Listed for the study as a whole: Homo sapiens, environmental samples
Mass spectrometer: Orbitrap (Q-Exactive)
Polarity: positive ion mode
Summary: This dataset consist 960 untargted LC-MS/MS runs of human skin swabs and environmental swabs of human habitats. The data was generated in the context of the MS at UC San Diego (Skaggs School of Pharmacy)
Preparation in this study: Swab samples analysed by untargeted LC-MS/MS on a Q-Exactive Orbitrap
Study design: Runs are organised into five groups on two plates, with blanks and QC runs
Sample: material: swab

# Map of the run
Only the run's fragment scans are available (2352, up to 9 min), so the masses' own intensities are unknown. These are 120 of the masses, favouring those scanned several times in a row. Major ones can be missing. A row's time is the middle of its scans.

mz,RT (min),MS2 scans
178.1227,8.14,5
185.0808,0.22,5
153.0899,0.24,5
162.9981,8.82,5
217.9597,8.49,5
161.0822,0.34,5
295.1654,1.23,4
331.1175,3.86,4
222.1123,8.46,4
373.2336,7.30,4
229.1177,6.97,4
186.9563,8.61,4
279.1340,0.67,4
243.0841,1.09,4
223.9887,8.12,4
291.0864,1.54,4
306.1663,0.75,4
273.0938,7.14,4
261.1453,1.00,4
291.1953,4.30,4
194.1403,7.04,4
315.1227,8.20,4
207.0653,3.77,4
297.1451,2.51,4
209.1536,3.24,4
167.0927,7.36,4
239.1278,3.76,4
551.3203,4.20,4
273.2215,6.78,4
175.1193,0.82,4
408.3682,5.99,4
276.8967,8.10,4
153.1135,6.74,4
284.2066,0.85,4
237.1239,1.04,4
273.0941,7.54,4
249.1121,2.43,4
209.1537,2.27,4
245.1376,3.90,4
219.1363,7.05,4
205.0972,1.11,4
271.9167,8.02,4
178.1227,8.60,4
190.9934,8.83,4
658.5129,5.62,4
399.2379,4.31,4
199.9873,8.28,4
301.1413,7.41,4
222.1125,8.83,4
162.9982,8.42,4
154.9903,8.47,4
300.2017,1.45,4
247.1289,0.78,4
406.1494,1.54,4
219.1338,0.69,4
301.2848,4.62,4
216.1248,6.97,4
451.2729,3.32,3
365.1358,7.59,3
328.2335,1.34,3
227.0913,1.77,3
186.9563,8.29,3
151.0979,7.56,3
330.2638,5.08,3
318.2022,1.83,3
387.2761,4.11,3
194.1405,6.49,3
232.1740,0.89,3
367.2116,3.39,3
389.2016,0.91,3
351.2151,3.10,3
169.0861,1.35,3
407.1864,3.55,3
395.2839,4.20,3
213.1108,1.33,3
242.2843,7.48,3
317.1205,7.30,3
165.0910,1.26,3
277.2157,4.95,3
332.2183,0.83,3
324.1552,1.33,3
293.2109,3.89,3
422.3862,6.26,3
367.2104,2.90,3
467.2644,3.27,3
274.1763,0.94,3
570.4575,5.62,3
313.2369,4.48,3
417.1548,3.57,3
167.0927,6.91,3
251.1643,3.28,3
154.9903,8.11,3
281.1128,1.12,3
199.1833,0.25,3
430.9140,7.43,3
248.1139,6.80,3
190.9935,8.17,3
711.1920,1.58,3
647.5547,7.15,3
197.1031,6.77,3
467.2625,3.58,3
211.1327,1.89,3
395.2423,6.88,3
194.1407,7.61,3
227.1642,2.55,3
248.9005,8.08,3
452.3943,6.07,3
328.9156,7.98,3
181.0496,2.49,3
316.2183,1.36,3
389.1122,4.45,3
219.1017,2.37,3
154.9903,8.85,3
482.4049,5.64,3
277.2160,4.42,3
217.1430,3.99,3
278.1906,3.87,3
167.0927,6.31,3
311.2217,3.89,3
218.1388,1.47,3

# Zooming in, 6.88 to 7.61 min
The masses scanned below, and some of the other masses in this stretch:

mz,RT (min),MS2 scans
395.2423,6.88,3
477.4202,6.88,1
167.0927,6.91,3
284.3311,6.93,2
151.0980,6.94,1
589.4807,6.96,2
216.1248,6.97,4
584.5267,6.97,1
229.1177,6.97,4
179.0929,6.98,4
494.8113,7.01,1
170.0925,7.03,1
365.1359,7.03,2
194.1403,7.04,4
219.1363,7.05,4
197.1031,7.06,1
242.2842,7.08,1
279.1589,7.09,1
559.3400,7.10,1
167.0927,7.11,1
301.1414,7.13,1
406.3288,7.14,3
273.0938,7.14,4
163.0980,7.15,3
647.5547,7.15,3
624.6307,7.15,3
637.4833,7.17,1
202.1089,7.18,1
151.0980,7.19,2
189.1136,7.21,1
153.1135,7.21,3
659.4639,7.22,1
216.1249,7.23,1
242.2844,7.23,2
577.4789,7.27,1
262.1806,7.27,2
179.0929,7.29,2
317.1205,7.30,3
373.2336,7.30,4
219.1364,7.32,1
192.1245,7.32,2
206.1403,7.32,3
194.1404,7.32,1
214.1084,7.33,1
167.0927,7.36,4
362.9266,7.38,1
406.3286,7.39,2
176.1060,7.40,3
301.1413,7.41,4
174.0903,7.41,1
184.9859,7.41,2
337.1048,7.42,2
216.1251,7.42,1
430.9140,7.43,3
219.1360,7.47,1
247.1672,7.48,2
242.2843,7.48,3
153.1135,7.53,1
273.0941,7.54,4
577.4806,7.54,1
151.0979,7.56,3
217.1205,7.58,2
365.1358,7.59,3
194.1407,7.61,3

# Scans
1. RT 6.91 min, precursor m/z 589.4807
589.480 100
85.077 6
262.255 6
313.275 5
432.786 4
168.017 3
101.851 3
The ion is C35H66NaO5+. This ion alone may not settle the call.

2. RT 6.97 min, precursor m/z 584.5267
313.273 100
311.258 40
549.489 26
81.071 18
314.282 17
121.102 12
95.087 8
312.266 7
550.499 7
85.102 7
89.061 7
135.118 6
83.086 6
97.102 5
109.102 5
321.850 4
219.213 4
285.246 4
Fragments are those of a diacylglycerol. Mass fits DG 16:0_16:1, C35H66O5, as [M+NH4]+. Double-bond positions are not determined.
Assigned peaks: m/z 83.086 C6H11+; m/z 85.102 C6H13+; m/z 95.087 C7H11+; m/z 97.102 C7H13+; m/z 109.102 C8H13+; m/z 121.102 C9H13+; m/z 135.118 C10H15+; m/z 311.258 C19H35O3+; m/z 313.273 C19H37O3+; m/z 549.489 C35H65O4+ loss of H2O + NH3

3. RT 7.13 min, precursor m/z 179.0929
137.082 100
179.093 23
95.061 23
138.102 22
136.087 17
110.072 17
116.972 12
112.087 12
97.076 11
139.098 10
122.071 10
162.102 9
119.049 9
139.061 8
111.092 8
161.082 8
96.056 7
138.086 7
The ion is C8H11N4O+. Estimated probability 0.96.
Assigned peaks: m/z 95.061 C5H7N2+ loss of C3H4N2O; m/z 96.056 C4H6N3+ loss of C4H5NO; m/z 97.076 C5H9N2+ loss of C3H2N2O; m/z 110.072 C5H8N3+ loss of C3H3NO; m/z 111.092 C6H11N2+ loss of C2N2O; m/z 112.087 C5H10N3+ loss of C3HNO; m/z 122.071 C6H8N3+ loss of C2H3NO; m/z 136.087 C7H10N3+ loss of HNCO; m/z 137.082 C6H9N4+ loss of C2H2O; m/z 139.061 C5H7N4O+ loss of C3H4; m/z 161.082 C8H9N4+ loss of H2O; m/z 179.093 C8H11N4O+ precursor

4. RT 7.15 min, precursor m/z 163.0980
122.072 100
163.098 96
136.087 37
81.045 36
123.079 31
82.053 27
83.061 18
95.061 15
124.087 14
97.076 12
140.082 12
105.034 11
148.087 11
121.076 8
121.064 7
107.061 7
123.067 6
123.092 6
The ion is C8H11N4+. Estimated probability 1.00.
Assigned peaks: m/z 81.045 C4H5N2+ loss of C4H6N2; m/z 83.061 C4H7N2+ loss of C4H4N2; m/z 95.061 C5H7N2+ loss of C3H4N2; m/z 97.076 C5H9N2+ loss of C3H2N2; m/z 107.061 C6H7N2+ loss of C2H4N2; m/z 121.076 C7H9N2+ loss of CH2N2; m/z 122.072 C6H8N3+ loss of C2H3N; m/z 123.067 C5H7N4+ loss of C3H4; m/z 123.079 C6H9N3+•; m/z 123.092 C7H11N2+ loss of CN2; m/z 124.087 C6H10N3+ loss of C2HN; m/z 136.087 C7H10N3+ loss of HCN; m/z 163.098 C8H11N4+ precursor

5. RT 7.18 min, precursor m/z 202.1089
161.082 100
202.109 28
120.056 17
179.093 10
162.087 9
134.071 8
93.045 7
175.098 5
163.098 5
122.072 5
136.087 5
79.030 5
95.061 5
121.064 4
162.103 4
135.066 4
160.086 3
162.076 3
The ion is C10H12N5+. Estimated probability 0.99.
Assigned peaks: m/z 79.030 C4H3N2+ loss of C6H9N3; m/z 93.045 C5H5N2+ loss of C5H7N3; m/z 95.061 C5H7N2+ loss of C5H5N3; m/z 120.056 C6H6N3+ loss of C4H6N2; m/z 122.072 C6H8N3+ loss of C4H4N2; m/z 134.071 C7H8N3+ loss of C3H4N2; m/z 136.087 C7H10N3+ loss of C3H2N2; m/z 161.082 C8H9N4+ loss of C2H3N; m/z 163.098 C8H11N4+ loss of C2HN; m/z 175.098 C9H11N4+ loss of HCN; m/z 202.109 C10H12N5+ precursor

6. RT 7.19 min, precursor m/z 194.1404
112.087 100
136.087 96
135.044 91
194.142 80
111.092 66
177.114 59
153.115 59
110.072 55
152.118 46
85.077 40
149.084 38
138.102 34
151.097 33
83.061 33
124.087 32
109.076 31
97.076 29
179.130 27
The ion is C9H16N5+. Estimated probability 0.99.
Assigned peaks: m/z 83.061 C4H7N2+ loss of C5H9N3; m/z 85.077 C4H9N2+ loss of C5H7N3; m/z 97.076 C5H9N2+ loss of C4H7N3; m/z 109.076 C6H9N2+ loss of C3H7N3; m/z 110.072 C5H8N3+ loss of C4H8N2; m/z 111.092 C6H11N2+ loss of C3H5N3; m/z 112.087 C5H10N3+ loss of C4H6N2; m/z 124.087 C6H10N3+ loss of C3H6N2; m/z 136.087 C7H10N3+ loss of C2H6N2; m/z 138.102 C7H12N3+ loss of C2H4N2; m/z 151.097 C7H11N4+ loss of C2H5N; m/z 152.118 C8H14N3+ loss of CH2N2; m/z 194.142 C9H16N5+ precursor

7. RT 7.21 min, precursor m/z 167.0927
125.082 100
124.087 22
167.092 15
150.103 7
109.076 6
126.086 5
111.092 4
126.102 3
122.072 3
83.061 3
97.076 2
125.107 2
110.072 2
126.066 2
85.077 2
Likely formula C7H10N4O ([M+H]+, ion C7H11N4O+). Estimated probability 0.95. Class: Organonitrogen compounds.
Ranked candidates for C7H10N4O [M+H]+: CC(=O)Nc1nc(C)nc(C)n1 (in silico): 0.06; CC(=O)Nc1nnc(C)c(C)n1 (in silico): 0.05; N-[6-(methylamino)pyrimidin-4-yl]acetamide, CNc1cc(NC(C)=O)ncn1: 0.04; other: 0.85
Assigned peaks: m/z 109.076 C6H9N2+ loss of CH2N2O; m/z 124.087 C6H10N3+ loss of HNCO; m/z 125.082 C5H9N4+ loss of C2H2O; m/z 167.092 C7H11N4O+ precursor

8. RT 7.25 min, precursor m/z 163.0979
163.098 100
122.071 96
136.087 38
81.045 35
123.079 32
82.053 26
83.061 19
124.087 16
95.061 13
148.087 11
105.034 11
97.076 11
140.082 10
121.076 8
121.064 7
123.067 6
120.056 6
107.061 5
The ion is C8H11N4+. Estimated probability 1.00.
Assigned peaks: m/z 81.045 C4H5N2+ loss of C4H6N2; m/z 83.061 C4H7N2+ loss of C4H4N2; m/z 95.061 C5H7N2+ loss of C3H4N2; m/z 97.076 C5H9N2+ loss of C3H2N2; m/z 107.061 C6H7N2+ loss of C2H4N2; m/z 120.056 C6H6N3+ loss of C2H5N; m/z 121.076 C7H9N2+ loss of CH2N2; m/z 122.071 C6H8N3+ loss of C2H3N; m/z 123.067 C5H7N4+ loss of C3H4; m/z 123.079 C6H9N3+•; m/z 124.087 C6H10N3+ loss of C2HN; m/z 136.087 C7H10N3+ loss of HCN; m/z 163.098 C8H11N4+ precursor

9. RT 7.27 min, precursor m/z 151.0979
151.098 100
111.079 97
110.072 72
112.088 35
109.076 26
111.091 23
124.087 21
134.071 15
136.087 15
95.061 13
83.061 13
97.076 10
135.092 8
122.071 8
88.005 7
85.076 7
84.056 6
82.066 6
The ion is C7H11N4+. Estimated probability 0.99.
Assigned peaks: m/z 82.066 C5H8N+ loss of C2H3N3; m/z 83.061 C4H7N2+ loss of C3H4N2; m/z 84.056 C3H6N3+ loss of C4H5N; m/z 85.076 C4H9N2+ loss of C3H2N2; m/z 95.061 C5H7N2+ loss of C2H4N2; m/z 97.076 C5H9N2+ loss of C2H2N2; m/z 109.076 C6H9N2+ loss of CH2N2; m/z 110.072 C5H8N3+ loss of C2H3N; m/z 111.091 C6H11N2+ loss of CN2; m/z 112.088 C5H10N3+ loss of C2HN; m/z 122.071 C6H8N3+ loss of CH3N; m/z 124.087 C6H10N3+ loss of HCN; m/z 134.071 C7H8N3+ loss of NH3; m/z 151.098 C7H11N4+ precursor

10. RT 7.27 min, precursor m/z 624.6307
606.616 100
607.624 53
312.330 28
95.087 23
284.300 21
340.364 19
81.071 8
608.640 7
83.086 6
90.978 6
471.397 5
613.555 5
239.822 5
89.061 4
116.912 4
Lipid Cer 40:0;O2 (C40H81NO3, [M+H]+); chains and positions are not fixed. Estimated probability 0.93.
Assigned peaks: m/z 81.071 C6H9+; m/z 83.086 C6H11+; m/z 606.616 C40H80NO2+ loss of H2O

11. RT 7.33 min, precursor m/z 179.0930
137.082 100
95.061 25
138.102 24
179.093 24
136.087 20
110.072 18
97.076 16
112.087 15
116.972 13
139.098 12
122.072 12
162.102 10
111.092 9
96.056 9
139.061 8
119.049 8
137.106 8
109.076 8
Likely formula C8H10N4O ([M+H]+, ion C8H11N4O+). Estimated probability 0.83.
Assigned peaks: m/z 95.061 C5H7N2+ loss of C3H4N2O; m/z 96.056 C4H6N3+ loss of C4H5NO; m/z 97.076 C5H9N2+ loss of C3H2N2O; m/z 109.076 C6H9N2+ loss of C2H2N2O; m/z 110.072 C5H8N3+ loss of C3H3NO; m/z 111.092 C6H11N2+ loss of C2N2O; m/z 112.087 C5H10N3+ loss of C3HNO; m/z 122.072 C6H8N3+ loss of C2H3NO; m/z 136.087 C7H10N3+ loss of HNCO; m/z 137.082 C6H9N4+ loss of C2H2O; m/z 139.061 C5H7N4O+ loss of C3H4; m/z 179.093 C8H11N4O+ precursor

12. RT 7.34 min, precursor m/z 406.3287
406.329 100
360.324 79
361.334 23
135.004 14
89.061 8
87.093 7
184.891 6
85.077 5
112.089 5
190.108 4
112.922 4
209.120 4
Likely formula C23H45NO3 ([M+Na]+, ion C23H45NNaO3+). This scan alone may not settle the call. Estimated probability 0.71.
Ranked candidates for C23H45NO3 [M+Na]+: Serinolamide A, CCCCCCCCCCCCCC=CCCC(=O)N(C)C(CO)COC: 0.11; 11-(dodecanoylamino)undecanoic acid, CCCCCCCCCCCC(=O)NCCCCCCCCCCC(=O)O: 0.03; other: 0.86
Assigned peaks: m/z 360.324 C22H43NNaO+ loss of CH2O2; m/z 406.329 C23H45NNaO3+ precursor

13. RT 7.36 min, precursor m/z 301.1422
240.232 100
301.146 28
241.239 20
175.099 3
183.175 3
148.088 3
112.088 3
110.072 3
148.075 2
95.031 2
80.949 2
Ion formula probably C16H22NaO4+. This ion alone may not settle the call. Much of the strong signal is not assigned to this ion.

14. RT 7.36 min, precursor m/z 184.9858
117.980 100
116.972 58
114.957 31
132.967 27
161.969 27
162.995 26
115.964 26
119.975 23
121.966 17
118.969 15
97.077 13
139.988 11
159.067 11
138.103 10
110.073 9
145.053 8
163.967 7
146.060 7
Likely inorganic or metal-containing ion. Estimated probability 0.80.

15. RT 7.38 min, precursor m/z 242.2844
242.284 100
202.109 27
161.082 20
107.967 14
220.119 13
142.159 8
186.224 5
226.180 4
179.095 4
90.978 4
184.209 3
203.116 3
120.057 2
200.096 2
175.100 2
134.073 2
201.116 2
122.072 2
Ion formula probably C16H36N+.

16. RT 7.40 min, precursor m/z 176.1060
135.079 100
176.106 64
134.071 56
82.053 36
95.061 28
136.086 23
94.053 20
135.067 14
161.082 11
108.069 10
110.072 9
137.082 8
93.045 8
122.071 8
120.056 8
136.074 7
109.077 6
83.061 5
Ion formula probably C11H14NO+. This scan alone may not settle the call.

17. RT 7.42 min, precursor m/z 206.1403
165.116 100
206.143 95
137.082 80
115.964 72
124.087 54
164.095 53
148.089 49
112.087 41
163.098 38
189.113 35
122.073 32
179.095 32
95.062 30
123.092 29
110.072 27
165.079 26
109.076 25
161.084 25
Precursor loses NH3 to 189.113. Fragments with one fitting formula: 137.082 C6H9N4+, 123.092 C7H11N2+, 109.076 C6H9N2+.

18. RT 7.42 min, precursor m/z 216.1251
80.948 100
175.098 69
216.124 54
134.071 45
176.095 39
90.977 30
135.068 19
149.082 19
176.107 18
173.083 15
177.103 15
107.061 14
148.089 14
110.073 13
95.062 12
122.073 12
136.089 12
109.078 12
The ion is C11H14N5+. This scan alone may not settle the call. Much of the strong signal is not assigned to this ion.

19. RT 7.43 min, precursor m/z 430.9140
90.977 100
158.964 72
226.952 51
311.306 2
Likely salt cluster ion. Estimated probability 0.84.

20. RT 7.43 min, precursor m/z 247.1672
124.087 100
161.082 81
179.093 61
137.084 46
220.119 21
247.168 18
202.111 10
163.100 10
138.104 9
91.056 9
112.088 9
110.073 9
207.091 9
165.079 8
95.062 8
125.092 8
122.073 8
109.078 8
Ion formula probably C12H19N6+. This ion alone may not settle the call. Estimated probability 0.56.
Assigned peaks: m/z 124.087 C6H10N3+ loss of C6H9N3; m/z 161.082 C8H9N4+ loss of C4H10N2; m/z 247.168 C12H19N6+ precursor

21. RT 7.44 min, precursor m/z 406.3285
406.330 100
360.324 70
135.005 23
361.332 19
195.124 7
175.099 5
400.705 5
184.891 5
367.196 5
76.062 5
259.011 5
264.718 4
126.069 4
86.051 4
Likely formula C23H45NO3 ([M+Na]+, ion C23H45NNaO3+). This scan alone may not settle the call. Estimated probability 0.71.
Ranked candidates for C23H45NO3 [M+Na]+: Serinolamide A, CCCCCCCCCCCCCC=CCCC(=O)N(C)C(CO)COC: 0.26; 11-(dodecanoylamino)undecanoic acid, CCCCCCCCCCCC(=O)NCCCCCCCCCCC(=O)O: 0.03; other: 0.71
Assigned peaks: m/z 360.324 C22H43NNaO+ loss of CH2O2; m/z 406.330 C23H45NNaO3+ precursor

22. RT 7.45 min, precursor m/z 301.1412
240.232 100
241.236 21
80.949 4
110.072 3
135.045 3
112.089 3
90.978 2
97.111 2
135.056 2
The ion is C16H22NaO4+. This ion alone may not settle the call. Much of the strong signal is not assigned to this ion.

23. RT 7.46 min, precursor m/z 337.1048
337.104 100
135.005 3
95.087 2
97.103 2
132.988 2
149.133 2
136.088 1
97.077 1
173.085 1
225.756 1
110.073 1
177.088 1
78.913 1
Ion formula probably C18H18NaO5+.

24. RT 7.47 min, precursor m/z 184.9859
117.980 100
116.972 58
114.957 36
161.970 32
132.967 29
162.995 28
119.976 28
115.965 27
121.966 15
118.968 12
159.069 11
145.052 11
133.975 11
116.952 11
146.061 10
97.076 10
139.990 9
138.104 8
Likely inorganic or metal-containing ion. Estimated probability 0.80.

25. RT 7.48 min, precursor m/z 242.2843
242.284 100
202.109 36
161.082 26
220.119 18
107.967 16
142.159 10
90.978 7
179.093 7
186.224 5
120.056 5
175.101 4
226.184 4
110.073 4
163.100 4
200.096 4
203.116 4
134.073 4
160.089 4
Ion formula probably C16H36N+.

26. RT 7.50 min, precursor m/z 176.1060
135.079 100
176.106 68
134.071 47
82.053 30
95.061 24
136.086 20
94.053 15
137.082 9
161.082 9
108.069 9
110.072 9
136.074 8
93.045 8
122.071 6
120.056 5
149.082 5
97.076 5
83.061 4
Ion formula probably C11H14NO+. This scan alone may not settle the call.

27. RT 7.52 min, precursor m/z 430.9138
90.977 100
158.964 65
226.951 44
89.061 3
Likely salt cluster ion. Estimated probability 0.84.

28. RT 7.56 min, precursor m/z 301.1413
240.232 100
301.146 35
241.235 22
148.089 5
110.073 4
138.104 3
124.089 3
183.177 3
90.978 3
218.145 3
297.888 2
The ion is C16H22NaO4+. This ion alone may not settle the call. Much of the strong signal is not assigned to this ion.

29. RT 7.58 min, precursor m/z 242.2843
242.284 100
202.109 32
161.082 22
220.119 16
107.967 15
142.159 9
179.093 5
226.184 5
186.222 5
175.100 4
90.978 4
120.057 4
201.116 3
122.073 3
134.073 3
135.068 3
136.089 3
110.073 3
Ion formula probably C16H36N+.

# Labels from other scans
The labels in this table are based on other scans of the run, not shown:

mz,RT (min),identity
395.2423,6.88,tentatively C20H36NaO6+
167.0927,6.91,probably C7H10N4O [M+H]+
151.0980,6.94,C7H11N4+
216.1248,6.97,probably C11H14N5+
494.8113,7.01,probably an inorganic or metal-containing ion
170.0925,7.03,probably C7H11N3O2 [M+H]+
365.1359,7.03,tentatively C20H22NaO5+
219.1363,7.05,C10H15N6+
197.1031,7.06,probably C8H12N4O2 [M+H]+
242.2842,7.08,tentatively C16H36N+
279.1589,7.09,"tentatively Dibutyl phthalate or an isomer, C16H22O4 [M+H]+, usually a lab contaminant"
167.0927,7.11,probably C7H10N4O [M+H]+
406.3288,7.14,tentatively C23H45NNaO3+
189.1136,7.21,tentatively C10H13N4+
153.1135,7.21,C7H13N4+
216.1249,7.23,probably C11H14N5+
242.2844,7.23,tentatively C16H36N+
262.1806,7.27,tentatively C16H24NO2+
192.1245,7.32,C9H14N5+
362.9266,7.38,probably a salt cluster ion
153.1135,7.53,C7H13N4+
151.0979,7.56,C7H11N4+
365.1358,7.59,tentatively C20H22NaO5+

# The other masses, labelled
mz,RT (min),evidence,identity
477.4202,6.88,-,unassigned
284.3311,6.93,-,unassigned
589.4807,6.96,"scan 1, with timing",probably [M+Na]+ of the molecule that gives 584.5267 (DG 16:0_16:1)
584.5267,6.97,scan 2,"DG 16:0_16:1, C35H66O5 [M+NH4]+"
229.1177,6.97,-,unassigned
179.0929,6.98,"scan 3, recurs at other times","C8H11N4O+ (perhaps background, or a peak's tail)"
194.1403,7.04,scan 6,C9H16N5+
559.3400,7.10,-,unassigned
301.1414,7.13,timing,"probably [M+Na]+ of the molecule that gives 279.1589 (tentatively Dibutyl phthalate or an isomer), usually a lab contaminant"
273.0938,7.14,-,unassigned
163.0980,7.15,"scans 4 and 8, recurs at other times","C8H11N4+ (perhaps background, or a peak's tail)"
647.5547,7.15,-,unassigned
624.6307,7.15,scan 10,"Cer 40:0;O2, C40H81NO3 [M+H]+"
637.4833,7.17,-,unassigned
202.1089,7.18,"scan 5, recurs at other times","C10H12N5+ (perhaps background, or a peak's tail)"
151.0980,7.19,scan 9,C7H11N4+
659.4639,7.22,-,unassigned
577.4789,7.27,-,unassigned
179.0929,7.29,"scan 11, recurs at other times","probably C8H10N4O [M+H]+ (perhaps background, or a peak's tail)"
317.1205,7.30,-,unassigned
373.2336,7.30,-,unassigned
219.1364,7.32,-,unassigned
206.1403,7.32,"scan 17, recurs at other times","unassigned (perhaps background, or a peak's tail)"
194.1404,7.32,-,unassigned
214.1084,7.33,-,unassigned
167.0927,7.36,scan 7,probably C7H10N4O [M+H]+
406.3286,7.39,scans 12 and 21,probably C23H45NO3 [M+Na]+
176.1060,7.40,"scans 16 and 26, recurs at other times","tentatively C11H14NO+ (perhaps background, or a peak's tail)"
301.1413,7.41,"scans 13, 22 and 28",tentatively C16H22NaO4+ (the spectrum may be mixed)
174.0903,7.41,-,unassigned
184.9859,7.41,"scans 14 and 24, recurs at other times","probably an inorganic or metal-containing ion (perhaps background, or a peak's tail)"
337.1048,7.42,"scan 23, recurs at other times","tentatively C18H18NaO5+ (perhaps background, or a peak's tail)"
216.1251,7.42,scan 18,probably C11H14N5+ (the spectrum may be mixed)
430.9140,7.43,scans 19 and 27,probably a salt cluster ion
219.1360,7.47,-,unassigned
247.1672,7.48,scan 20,tentatively C12H19N6+
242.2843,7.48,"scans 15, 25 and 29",tentatively C16H36N+
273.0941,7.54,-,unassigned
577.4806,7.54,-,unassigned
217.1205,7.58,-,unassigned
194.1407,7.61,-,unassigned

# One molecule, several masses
- At 6.97 min, 2 masses probably come from one molecule, DG 16:0_16:1 (C35H66O5): 584.5267 [M+NH4]+ and 589.4807 [M+Na]+.
- At 7.09 min, 2 masses probably come from one molecule, tentatively Dibutyl phthalate or an isomer (C16H22O4), usually a lab contaminant: 279.1589 [M+H]+ and 301.1414 [M+Na]+.